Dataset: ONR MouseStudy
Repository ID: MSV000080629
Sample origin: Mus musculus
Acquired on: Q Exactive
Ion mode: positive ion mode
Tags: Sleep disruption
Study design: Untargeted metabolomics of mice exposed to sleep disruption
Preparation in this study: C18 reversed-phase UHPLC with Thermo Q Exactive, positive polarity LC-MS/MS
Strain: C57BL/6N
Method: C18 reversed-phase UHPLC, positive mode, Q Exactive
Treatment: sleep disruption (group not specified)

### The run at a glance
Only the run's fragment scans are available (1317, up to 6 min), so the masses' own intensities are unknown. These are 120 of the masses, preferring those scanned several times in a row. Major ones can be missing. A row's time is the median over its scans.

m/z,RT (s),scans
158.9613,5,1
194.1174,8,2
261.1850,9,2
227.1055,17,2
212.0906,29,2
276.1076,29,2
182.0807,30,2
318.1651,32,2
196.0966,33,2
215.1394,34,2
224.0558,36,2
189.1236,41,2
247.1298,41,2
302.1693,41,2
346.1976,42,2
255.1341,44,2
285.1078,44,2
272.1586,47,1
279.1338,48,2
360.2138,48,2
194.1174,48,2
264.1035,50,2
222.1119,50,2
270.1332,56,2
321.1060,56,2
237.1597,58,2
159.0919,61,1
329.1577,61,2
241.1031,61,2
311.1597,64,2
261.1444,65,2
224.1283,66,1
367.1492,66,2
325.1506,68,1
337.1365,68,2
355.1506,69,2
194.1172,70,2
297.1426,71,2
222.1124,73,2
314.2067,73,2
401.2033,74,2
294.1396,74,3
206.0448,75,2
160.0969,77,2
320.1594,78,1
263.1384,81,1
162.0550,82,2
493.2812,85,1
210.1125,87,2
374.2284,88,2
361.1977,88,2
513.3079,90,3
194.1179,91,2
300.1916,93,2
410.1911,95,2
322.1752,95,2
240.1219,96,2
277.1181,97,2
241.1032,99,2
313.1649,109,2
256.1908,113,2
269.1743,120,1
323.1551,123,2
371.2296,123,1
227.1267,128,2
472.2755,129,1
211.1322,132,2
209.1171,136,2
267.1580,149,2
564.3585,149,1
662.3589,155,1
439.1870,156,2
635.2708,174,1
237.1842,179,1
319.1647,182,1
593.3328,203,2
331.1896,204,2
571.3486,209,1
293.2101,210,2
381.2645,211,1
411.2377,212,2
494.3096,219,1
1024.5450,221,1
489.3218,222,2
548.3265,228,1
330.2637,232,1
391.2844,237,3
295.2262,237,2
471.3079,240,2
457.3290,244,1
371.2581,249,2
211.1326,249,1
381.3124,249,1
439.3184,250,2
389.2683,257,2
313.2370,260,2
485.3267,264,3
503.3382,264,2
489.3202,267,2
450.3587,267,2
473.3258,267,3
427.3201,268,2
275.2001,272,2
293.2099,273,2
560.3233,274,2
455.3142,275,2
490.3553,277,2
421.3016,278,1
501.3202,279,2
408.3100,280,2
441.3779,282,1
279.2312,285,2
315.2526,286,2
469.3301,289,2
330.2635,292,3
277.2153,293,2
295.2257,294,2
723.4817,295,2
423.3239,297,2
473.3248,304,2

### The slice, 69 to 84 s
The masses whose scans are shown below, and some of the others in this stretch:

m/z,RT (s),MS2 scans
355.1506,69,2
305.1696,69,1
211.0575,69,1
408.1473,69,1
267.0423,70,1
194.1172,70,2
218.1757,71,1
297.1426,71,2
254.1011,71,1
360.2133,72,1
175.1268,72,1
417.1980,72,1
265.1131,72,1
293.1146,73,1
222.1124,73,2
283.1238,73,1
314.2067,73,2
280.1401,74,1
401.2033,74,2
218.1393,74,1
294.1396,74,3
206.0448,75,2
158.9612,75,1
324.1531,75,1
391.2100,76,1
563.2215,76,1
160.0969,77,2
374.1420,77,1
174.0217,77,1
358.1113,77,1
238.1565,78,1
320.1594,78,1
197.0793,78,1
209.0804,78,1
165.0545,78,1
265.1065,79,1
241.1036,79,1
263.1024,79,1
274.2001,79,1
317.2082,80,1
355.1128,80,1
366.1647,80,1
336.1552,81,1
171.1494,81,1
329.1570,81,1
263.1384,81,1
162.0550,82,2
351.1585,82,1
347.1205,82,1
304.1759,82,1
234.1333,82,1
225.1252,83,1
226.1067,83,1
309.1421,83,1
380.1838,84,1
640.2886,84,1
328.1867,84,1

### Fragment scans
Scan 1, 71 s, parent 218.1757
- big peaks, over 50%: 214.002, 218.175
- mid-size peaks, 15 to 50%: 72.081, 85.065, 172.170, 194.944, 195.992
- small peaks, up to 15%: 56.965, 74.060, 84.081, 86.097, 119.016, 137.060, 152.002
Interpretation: Ion formula probably C11H24NO3+. A better scan would help confirm this. Some main peaks are unassigned, so the spectrum may be mixed.

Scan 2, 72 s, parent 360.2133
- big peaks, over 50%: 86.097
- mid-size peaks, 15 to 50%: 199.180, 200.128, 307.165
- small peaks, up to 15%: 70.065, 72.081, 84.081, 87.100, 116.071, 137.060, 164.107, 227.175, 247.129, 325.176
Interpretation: [M+H]+ of C16H29N3O6; a weak lead is Leu-Leu-Asp, CC(C)CC(N)C(=O)NC(CC(C)C)C(=O)NC(CC(=O)O)C(=O)O or something close to it.
Peak formulas, by exact mass: m/z 70.065 C4H8N+ | m/z 72.081 C4H10N+ | m/z 84.081 C5H10N+ | m/z 86.097 C5H12N+ | m/z 116.071 C5H10NO2+ | m/z 137.060 C8H9O2+ | m/z 164.107 C10H14NO+ | m/z 199.180 C11H23N2O+ | m/z 200.128 C10H18NO3+ | m/z 227.175 C12H23N2O2+ | m/z 247.129 C10H19N2O5+ | m/z 307.165 C16H23N2O4+ (loss of 2 H2O + NH3) | m/z 325.176 C16H25N2O5+ (loss of H2O + NH3)
Possible structures for C16H29N3O6 [M+H]+ (probability): Leu-Leu-Asp, CC(C)CC(N)C(=O)NC(CC(C)C)C(=O)NC(CC(=O)O)C(=O)O (0.30) | Leu-Ile-Asp, CCC(C)C(NC(=O)C(N)CC(C)C)C(=O)NC(CC(=O)O)C(=O)O (0.07) | Ile-Leu-Asp, CCC(C)C(N)C(=O)NC(CC(C)C)C(=O)NC(CC(=O)O)C(=O)O (0.05) | Ile-Ile-Asp, CCC(C)C(N)C(=O)NC(C(=O)NC(CC(=O)O)C(=O)O)C(C)CC (0.05) | not listed (0.53)

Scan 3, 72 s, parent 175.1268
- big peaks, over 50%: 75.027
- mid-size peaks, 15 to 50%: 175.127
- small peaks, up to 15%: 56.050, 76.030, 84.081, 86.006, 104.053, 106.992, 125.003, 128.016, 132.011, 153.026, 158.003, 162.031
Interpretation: Ion formula probably C8H19N2S+.
Peak formulas, by exact mass: m/z 75.027 C3H7S+ | m/z 86.006 C3H4NS+ | m/z 175.127 C8H19N2S+ (precursor)
Possible structures for C8H18N2S [M+H]+ (probability): N-(2-methylsulfanylethyl)piperidin-4-amine, CSCCNC1CCNCC1 (0.39) | not listed (0.61)

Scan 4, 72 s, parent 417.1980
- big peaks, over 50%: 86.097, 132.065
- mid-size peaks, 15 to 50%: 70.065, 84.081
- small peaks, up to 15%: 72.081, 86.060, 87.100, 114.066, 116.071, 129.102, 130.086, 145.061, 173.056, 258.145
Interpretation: Likely formula C17H28N4O8 ([M+H]+, ion C17H29N4O8+).
Peak formulas, by exact mass: m/z 70.065 C4H8N+ | m/z 72.081 C4H10N+ | m/z 84.081 C5H10N+ | m/z 86.060 C4H8NO+ | m/z 86.097 C5H12N+ | m/z 116.071 C5H10NO2+ | m/z 129.102 C6H13N2O+ | m/z 130.086 C6H12NO2+ | m/z 132.065 C5H10NO3+ | m/z 258.145 C11H20N3O4+

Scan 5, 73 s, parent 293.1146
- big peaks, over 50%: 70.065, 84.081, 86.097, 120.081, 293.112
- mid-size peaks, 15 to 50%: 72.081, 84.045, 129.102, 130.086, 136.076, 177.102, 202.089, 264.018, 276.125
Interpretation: Likely formula C14H16N2O5 ([M+H]+, ion C14H17N2O5+). Class: Carboxylic acids and derivatives.
Peak formulas, by exact mass: m/z 70.065 C4H8N+ | m/z 72.081 C4H10N+ | m/z 84.045 C4H6NO+ | m/z 84.081 C5H10N+ | m/z 86.097 C5H12N+ | m/z 120.081 C8H10N+ | m/z 129.102 C6H13N2O+ | m/z 130.086 C6H12NO2+ | m/z 136.076 C8H10NO+ | m/z 177.102 C10H13N2O+ | m/z 293.112 C14H17N2O5+ (precursor)

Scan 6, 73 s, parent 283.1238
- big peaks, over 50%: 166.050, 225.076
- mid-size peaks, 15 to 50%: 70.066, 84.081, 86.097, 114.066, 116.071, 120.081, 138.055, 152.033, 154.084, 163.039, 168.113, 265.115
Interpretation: Low-mass fragments fit 120.081 C8H10N+, 116.071 C5H10NO2+, 86.097 C5H12N+, 84.081 C5H10N+, 70.066 C4H8N+. Commonly read as 120.081 (phenylalanine immonium), 86.097 (leucine or isoleucine immonium), 84.081 (lysine or pipecolate immonium), though other structures fit.

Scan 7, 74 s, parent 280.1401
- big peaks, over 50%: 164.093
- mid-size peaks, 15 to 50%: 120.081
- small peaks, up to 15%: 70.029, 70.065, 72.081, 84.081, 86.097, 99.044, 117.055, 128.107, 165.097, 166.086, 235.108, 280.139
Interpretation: Ion formula probably C12H18N5O3+.
Peak formulas, by exact mass: m/z 70.029 C3H4NO+ | m/z 70.065 C4H8N+ | m/z 72.081 C4H10N+ | m/z 84.081 C5H10N+ | m/z 86.097 C5H12N+ | m/z 117.055 C5H9O3+ | m/z 120.081 C8H10N+ | m/z 128.107 C7H14NO+ | m/z 164.093 C7H10N5+ | m/z 166.086 C9H12NO2+ | m/z 280.139 C12H18N5O3+ (precursor)
Possible structures for C12H17N5O3 [M+H]+ (probability): CN(C)c1ncnc2c1ncn2C1CC(O)C(CO)O1 (0.08) | N6-Ethyl-deoxyadenosine, CCNc1ncnc2c1ncn2C1CC(O)C(CO)O1 (0.04) | not listed (0.88)

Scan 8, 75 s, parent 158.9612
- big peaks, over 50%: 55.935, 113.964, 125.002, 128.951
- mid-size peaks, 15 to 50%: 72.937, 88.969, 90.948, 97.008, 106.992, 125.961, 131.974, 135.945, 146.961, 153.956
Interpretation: Reads as inorganic or metal-containing ion.

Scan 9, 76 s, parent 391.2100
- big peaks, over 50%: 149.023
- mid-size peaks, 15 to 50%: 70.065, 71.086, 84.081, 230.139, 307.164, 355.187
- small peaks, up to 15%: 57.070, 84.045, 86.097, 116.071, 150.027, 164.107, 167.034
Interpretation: Low-mass fragments fit 164.107 C10H14NO+, 116.071 C5H10NO2+, 86.097 C5H12N+, 84.081 C5H10N+, 84.045 C4H6NO+, 71.086 C5H11+, 70.065 C4H8N+, 57.070 C4H9+. Commonly read as 84.081 (lysine or pipecolate immonium), 70.065 (proline immonium), though other structures fit.

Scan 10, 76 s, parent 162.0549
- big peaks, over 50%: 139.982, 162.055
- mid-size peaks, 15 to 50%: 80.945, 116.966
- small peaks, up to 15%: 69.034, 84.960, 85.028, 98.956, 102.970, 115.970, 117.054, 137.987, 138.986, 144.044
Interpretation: Probably not a sample metabolite as such: magnesium adduct ion, MgC3H12N3OS+.

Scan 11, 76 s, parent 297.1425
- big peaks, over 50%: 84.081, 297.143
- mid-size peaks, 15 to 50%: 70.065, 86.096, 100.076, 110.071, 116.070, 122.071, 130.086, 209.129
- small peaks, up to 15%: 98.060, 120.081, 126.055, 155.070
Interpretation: Ion formula probably C14H21N2O5+. A better scan would help confirm this.
Peak formulas, by exact mass: m/z 70.065 C4H8N+ | m/z 84.081 C5H10N+ | m/z 86.096 C5H12N+ | m/z 98.060 C5H8NO+ | m/z 100.076 C5H10NO+ | m/z 116.070 C5H10NO2+ | m/z 120.081 C8H10N+ | m/z 126.055 C6H8NO2+ | m/z 130.086 C6H12NO2+ | m/z 155.070 C8H11O3+ | m/z 209.129 C11H17N2O2+ (loss of C3H4O3) | m/z 297.143 C14H21N2O5+ (precursor)

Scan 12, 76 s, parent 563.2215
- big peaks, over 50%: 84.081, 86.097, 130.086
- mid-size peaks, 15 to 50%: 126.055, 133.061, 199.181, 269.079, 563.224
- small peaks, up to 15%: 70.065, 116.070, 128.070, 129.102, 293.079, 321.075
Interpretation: Ion formula probably C27H35N2O11+. A better scan would help confirm this.
Peak formulas, by exact mass: m/z 70.065 C4H8N+ | m/z 84.081 C5H10N+ | m/z 86.097 C5H12N+ | m/z 116.070 C5H10NO2+ | m/z 126.055 C6H8NO2+ | m/z 128.070 C6H10NO2+ | m/z 129.102 C6H13N2O+ | m/z 130.086 C6H12NO2+ | m/z 133.061 C4H9N2O3+ | m/z 199.181 C11H23N2O+ | m/z 293.079 C18H13O4+ | m/z 563.224 C27H35N2O11+ (precursor)

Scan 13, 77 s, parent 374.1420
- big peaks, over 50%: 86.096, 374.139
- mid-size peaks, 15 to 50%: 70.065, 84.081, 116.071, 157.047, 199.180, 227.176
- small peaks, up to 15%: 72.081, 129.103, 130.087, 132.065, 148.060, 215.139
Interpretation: Low-mass fragments fit 132.065 C5H10NO3+, 130.087 C6H12NO2+, 129.103 C6H13N2O+, 116.071 C5H10NO2+, 86.096 C5H12N+, 84.081 C5H10N+, 72.081 C4H10N+, 70.065 C4H8N+. Commonly read as 86.096 (leucine or isoleucine immonium), 84.081 (lysine or pipecolate immonium), 70.065 (proline immonium), though other structures fit.

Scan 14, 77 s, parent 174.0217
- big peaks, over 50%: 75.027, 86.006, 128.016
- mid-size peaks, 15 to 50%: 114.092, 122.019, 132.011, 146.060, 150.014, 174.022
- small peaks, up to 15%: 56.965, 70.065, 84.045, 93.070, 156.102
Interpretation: Ion formula C6H8NO3S+; adduct and structure open. A better scan would help confirm this.
Peak formulas, by exact mass: m/z 70.065 C4H8N+ | m/z 75.027 C3H7S+ (loss of C3HNO3) | m/z 84.045 C4H6NO+ (loss of C2H2O2S) | m/z 86.006 C3H4NS+ (loss of C3H4O3) | m/z 128.016 C5H6NOS+ (loss of CH2O2) | m/z 132.011 C4H6NO2S+ (loss of C2H2O) | m/z 174.022 C6H8NO3S+ (precursor)
Possible structures for C6H7NO3S [M+H]+ (probability): 7-oxo-4-thia-1-azabicyclo[3.2.0]heptane-2-carboxylic acid, O=C(O)C1CSC2CC(=O)N21 (0.14) | CC(=O)C1=NC(C(=O)O)CS1 (in silico) (0.13) | 7-oxo-4-thia-1-azabicyclo[3.2.0]heptane-3-carboxylic acid, O=C(O)C1CN2C(=O)CC2S1 (0.03) | not listed (0.70)

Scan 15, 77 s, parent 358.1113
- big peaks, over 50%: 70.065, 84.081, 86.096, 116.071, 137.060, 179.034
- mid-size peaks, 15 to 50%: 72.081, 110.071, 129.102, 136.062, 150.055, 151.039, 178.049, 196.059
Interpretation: Ion formula probably C15H20NO9+. The call may need more than this one scan.
Peak formulas, by exact mass: m/z 70.065 C4H8N+ | m/z 72.081 C4H10N+ | m/z 84.081 C5H10N+ | m/z 86.096 C5H12N+ | m/z 116.071 C5H10NO2+ | m/z 137.060 C8H9O2+ | m/z 150.055 C8H8NO2+ | m/z 151.039 C8H7O3+ | m/z 178.049 C9H8NO3+ | m/z 179.034 C9H7O4+

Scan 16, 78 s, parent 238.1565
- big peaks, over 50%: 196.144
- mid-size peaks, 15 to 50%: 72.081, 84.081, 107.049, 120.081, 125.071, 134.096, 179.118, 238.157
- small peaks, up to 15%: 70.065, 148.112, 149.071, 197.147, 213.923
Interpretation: Likely formula C12H19N3O2 ([M+H]+, ion C12H20N3O2+).
Peak formulas, by exact mass: m/z 70.065 C4H8N+ | m/z 72.081 C4H10N+ | m/z 84.081 C5H10N+ | m/z 107.049 C7H7O+ | m/z 120.081 C8H10N+ | m/z 125.071 C6H9N2O+ | m/z 134.096 C9H12N+ | m/z 148.112 C10H14N+ (loss of C2H6N2O2) | m/z 149.071 C8H9N2O+ (loss of C4H11NO) | m/z 179.118 C10H15N2O+ (loss of C2H5NO) | m/z 196.144 C10H18N3O+ (loss of C2H2O) | m/z 238.157 C12H20N3O2+ (precursor)

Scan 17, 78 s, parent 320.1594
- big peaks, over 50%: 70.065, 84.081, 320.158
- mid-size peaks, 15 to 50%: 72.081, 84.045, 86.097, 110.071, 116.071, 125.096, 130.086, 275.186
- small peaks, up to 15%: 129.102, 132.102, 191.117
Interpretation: Precursor loses C5H7NO3 to 191.117. Low-mass fragments fit 116.071 C5H10NO2+, 110.071 C5H8N3+, 86.097 C5H12N+, 84.081 C5H10N+, 84.045 C4H6NO+, 72.081 C4H10N+, 70.065 C4H8N+. Commonly read as 110.071 (histidine immonium), 86.097 (leucine or isoleucine immonium), 84.081 (lysine or pipecolate immonium), though other structures fit. Candidate ion formulas, none certain: C16H22N3O4+, score 0.10.

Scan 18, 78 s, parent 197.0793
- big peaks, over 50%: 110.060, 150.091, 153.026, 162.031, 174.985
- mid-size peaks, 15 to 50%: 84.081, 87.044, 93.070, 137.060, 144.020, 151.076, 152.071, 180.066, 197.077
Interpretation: Low-mass fragments fit 152.071 C8H10NO2+, 93.070 C7H9+, 87.044 C4H7O2+.

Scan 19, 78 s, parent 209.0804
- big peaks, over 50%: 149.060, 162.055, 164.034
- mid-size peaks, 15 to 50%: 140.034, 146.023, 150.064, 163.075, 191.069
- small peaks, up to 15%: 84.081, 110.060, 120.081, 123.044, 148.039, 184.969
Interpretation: Precursor loses H2O to 191.069, CH2O2 to 163.075, C2H4O2 to 149.060. Low-mass fragments fit 140.034 C6H6NO3+, 123.044 C7H7O2+.

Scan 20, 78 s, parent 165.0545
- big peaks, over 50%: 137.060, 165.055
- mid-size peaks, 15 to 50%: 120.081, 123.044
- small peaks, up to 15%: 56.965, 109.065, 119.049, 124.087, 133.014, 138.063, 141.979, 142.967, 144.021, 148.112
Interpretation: Precursor loses CO to 137.060, C2H2O to 123.044. Low-mass fragments fit 109.065 C7H9O+.

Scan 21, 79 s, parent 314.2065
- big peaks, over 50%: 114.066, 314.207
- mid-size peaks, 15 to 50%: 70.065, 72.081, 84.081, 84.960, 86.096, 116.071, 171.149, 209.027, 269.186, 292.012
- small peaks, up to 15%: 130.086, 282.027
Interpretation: Likely formula C15H27N3O4 ([M+H]+, ion C15H28N3O4+).
Peak formulas, by exact mass: m/z 70.065 C4H8N+ | m/z 72.081 C4H10N+ | m/z 84.081 C5H10N+ | m/z 86.096 C5H12N+ | m/z 114.066 C4H8N3O+ | m/z 116.071 C5H10NO2+ | m/z 130.086 C6H12NO2+ | m/z 171.149 C9H19N2O+ | m/z 269.186 C14H25N2O3+ (loss of CH3NO) | m/z 314.207 C15H28N3O4+ (precursor)
Possible structures for C15H27N3O4 [M+H]+ (probability): Val-Val-Pro, CC(C)C(N)C(=O)NC(C(=O)N1CCCC1C(=O)O)C(C)C (0.46) | not listed (0.54)

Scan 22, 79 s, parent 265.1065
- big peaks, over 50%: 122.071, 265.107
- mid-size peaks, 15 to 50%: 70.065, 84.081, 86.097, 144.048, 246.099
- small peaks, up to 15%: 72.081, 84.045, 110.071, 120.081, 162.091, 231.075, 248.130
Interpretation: Low-mass fragments fit 122.071 C6H8N3+, 120.081 C8H10N+, 86.097 C5H12N+, 84.081 C5H10N+, 84.045 C4H6NO+, 72.081 C4H10N+, 70.065 C4H8N+. Commonly read as 86.097 (leucine or isoleucine immonium), 84.081 (lysine or pipecolate immonium), 70.065 (proline immonium), though other structures fit.

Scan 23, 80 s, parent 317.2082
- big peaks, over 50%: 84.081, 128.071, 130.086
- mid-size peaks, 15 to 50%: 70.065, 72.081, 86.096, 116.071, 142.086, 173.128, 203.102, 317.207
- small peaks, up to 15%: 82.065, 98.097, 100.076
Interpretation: Likely formula C15H28N2O5 ([M+H]+, ion C15H29N2O5+).
Peak formulas, by exact mass: m/z 70.065 C4H8N+ | m/z 72.081 C4H10N+ | m/z 82.065 C5H8N+ | m/z 84.081 C5H10N+ | m/z 86.096 C5H12N+ | m/z 98.097 C6H12N+ | m/z 100.076 C5H10NO+ | m/z 116.071 C5H10NO2+ | m/z 128.071 C6H10NO2+ | m/z 130.086 C6H12NO2+ | m/z 142.086 C7H12NO2+ | m/z 173.128 C8H17N2O2+ | m/z 203.102 C8H15N2O4+ | m/z 317.207 C15H29N2O5+ (precursor)

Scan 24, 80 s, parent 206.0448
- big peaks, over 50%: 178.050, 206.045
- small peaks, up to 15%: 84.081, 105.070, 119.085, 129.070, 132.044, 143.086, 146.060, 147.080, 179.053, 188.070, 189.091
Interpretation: Likely xanthurenic acid, O=C(O)c1cc(O)c2cccc(O)c2n1 (C10H7NO4, [M+H]+).
Peak formulas, by exact mass: m/z 178.050 C9H8NO3+ (loss of CO) | m/z 206.045 C10H8NO4+ (precursor)
Possible structures for C10H7NO4 [M+H]+ (probability): xanthurenic acid, O=C(O)c1cc(O)c2cccc(O)c2n1 (0.90) | not listed (0.10)

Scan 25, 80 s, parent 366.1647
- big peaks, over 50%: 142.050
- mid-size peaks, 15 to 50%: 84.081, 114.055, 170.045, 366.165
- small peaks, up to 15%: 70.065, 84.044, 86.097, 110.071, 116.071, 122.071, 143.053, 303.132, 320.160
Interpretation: Likely formula C17H23N3O6 ([M+H]+, ion C17H24N3O6+). A better scan would help confirm this.
Peak formulas, by exact mass: m/z 70.065 C4H8N+ | m/z 84.044 C4H6NO+ | m/z 84.081 C5H10N+ | m/z 86.097 C5H12N+ | m/z 110.071 C5H8N3+ | m/z 114.055 C5H8NO2+ | m/z 116.071 C5H10NO2+ | m/z 122.071 C6H8N3+ | m/z 142.050 C6H8NO3+ | m/z 170.045 C7H8NO4+ | m/z 303.132 C16H19N2O4+ (loss of CH5NO2) | m/z 320.160 C16H22N3O4+ (loss of CH2O2) | m/z 366.165 C17H24N3O6+ (precursor)

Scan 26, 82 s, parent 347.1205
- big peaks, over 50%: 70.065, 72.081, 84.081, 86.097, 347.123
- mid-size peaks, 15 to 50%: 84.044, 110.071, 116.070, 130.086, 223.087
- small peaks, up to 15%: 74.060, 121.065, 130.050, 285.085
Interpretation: Low-mass fragments fit 130.050 C5H8NO3+, 116.070 C5H10NO2+, 86.097 C5H12N+, 84.081 C5H10N+, 84.044 C4H6NO+, 74.060 C3H8NO+, 72.081 C4H10N+, 70.065 C4H8N+. Commonly read as 86.097 (leucine or isoleucine immonium), 84.081 (lysine or pipecolate immonium), 84.044 (glutamate or glutamine fragment), though other structures fit.

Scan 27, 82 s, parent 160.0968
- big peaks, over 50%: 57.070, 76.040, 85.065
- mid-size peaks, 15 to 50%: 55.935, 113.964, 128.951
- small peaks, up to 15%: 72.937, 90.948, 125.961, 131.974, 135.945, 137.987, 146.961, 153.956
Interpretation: Likely formula C7H13NO3 ([M+H]+, ion C7H14NO3+). Class: Carboxylic acids and derivatives.
Peak formulas, by exact mass: m/z 57.070 C4H9+ | m/z 76.040 C2H6NO2+ (loss of C5H8O) | m/z 85.065 C5H9O+ (loss of C2H5NO2)
Possible structures for C7H13NO3 [M+H]+ (probability): Gly-C5:0, CCCCC(=O)NCC(=O)O (0.29) | Isovalerylglycine, CC(C)CC(=O)NCC(=O)O (0.15) | 2-methylbutyrylglycine, CCC(C)C(=O)NCC(=O)O (0.05) | not listed (0.51)

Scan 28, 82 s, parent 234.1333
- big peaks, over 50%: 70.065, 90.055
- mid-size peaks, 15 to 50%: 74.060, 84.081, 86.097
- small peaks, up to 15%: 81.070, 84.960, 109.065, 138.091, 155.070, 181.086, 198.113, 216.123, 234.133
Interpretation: Likely formula C10H19NO5 ([M+H]+, ion C10H20NO5+).
Peak formulas, by exact mass: m/z 70.065 C4H8N+ | m/z 74.060 C3H8NO+ | m/z 81.070 C6H9+ | m/z 84.081 C5H10N+ | m/z 86.097 C5H12N+ | m/z 90.055 C3H8NO2+ | m/z 109.065 C7H9O+ | m/z 138.091 C8H12NO+ | m/z 155.070 C8H11O3+ | m/z 181.086 C10H13O3+ (loss of 2 H2O + NH3) | m/z 198.113 C10H16NO3+ (loss of 2 H2O) | m/z 216.123 C10H18NO4+ (loss of H2O) | m/z 234.133 C10H20NO5+ (precursor)
Possible structures for C10H19NO5 [M+H]+ (probability): CC(O)C(C)(C)C(O)C(=O)NCCC(=O)O (0.36) | not listed (0.64)

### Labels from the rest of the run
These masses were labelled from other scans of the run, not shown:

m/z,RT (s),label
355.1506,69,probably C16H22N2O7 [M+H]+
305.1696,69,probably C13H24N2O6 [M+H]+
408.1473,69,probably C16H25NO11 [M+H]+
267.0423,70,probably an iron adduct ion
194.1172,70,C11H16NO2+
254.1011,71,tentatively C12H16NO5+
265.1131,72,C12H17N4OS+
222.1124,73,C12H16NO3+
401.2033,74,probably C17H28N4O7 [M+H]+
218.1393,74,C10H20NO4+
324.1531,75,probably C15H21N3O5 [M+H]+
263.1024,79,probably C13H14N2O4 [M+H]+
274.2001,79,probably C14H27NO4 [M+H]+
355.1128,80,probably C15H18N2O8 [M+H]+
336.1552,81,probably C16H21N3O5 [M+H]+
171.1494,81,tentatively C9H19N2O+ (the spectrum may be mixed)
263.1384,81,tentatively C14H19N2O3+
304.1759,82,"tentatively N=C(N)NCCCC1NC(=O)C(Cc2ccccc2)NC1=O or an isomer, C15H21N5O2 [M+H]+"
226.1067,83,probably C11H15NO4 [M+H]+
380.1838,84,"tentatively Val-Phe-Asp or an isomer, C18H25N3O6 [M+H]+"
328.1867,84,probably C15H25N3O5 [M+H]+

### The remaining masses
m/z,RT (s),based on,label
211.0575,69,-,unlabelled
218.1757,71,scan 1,tentatively C11H24NO3+ (the spectrum may be mixed)
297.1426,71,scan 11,tentatively C14H21N2O5+
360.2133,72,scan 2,"tentatively Leu-Leu-Asp or an isomer, C16H29N3O6 [M+H]+"
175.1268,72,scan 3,tentatively C8H19N2S+
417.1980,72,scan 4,probably C17H28N4O8 [M+H]+
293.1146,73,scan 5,probably C14H16N2O5 [M+H]+
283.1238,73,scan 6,unlabelled
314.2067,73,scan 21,probably C15H27N3O4 [M+H]+
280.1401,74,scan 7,tentatively C12H18N5O3+
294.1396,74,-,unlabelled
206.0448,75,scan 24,"likely xanthurenic acid, C10H7NO4 [M+H]+"
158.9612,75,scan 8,probably an inorganic or metal-containing ion
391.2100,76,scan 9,unlabelled
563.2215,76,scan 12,tentatively C27H35N2O11+
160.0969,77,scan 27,probably C7H13NO3 [M+H]+
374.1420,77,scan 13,unlabelled
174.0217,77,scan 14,probably C6H8NO3S+
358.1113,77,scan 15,tentatively C15H20NO9+
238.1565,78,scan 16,probably C12H19N3O2 [M+H]+
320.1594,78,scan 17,unlabelled
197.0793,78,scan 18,unlabelled
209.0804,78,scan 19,unlabelled
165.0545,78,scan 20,unlabelled
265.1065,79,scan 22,unlabelled
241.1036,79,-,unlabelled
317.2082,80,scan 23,probably C15H28N2O5 [M+H]+
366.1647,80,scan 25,probably C17H23N3O6 [M+H]+
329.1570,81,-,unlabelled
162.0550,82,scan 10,probably a magnesium adduct ion
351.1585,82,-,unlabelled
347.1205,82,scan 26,unlabelled
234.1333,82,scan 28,probably C10H19NO5 [M+H]+
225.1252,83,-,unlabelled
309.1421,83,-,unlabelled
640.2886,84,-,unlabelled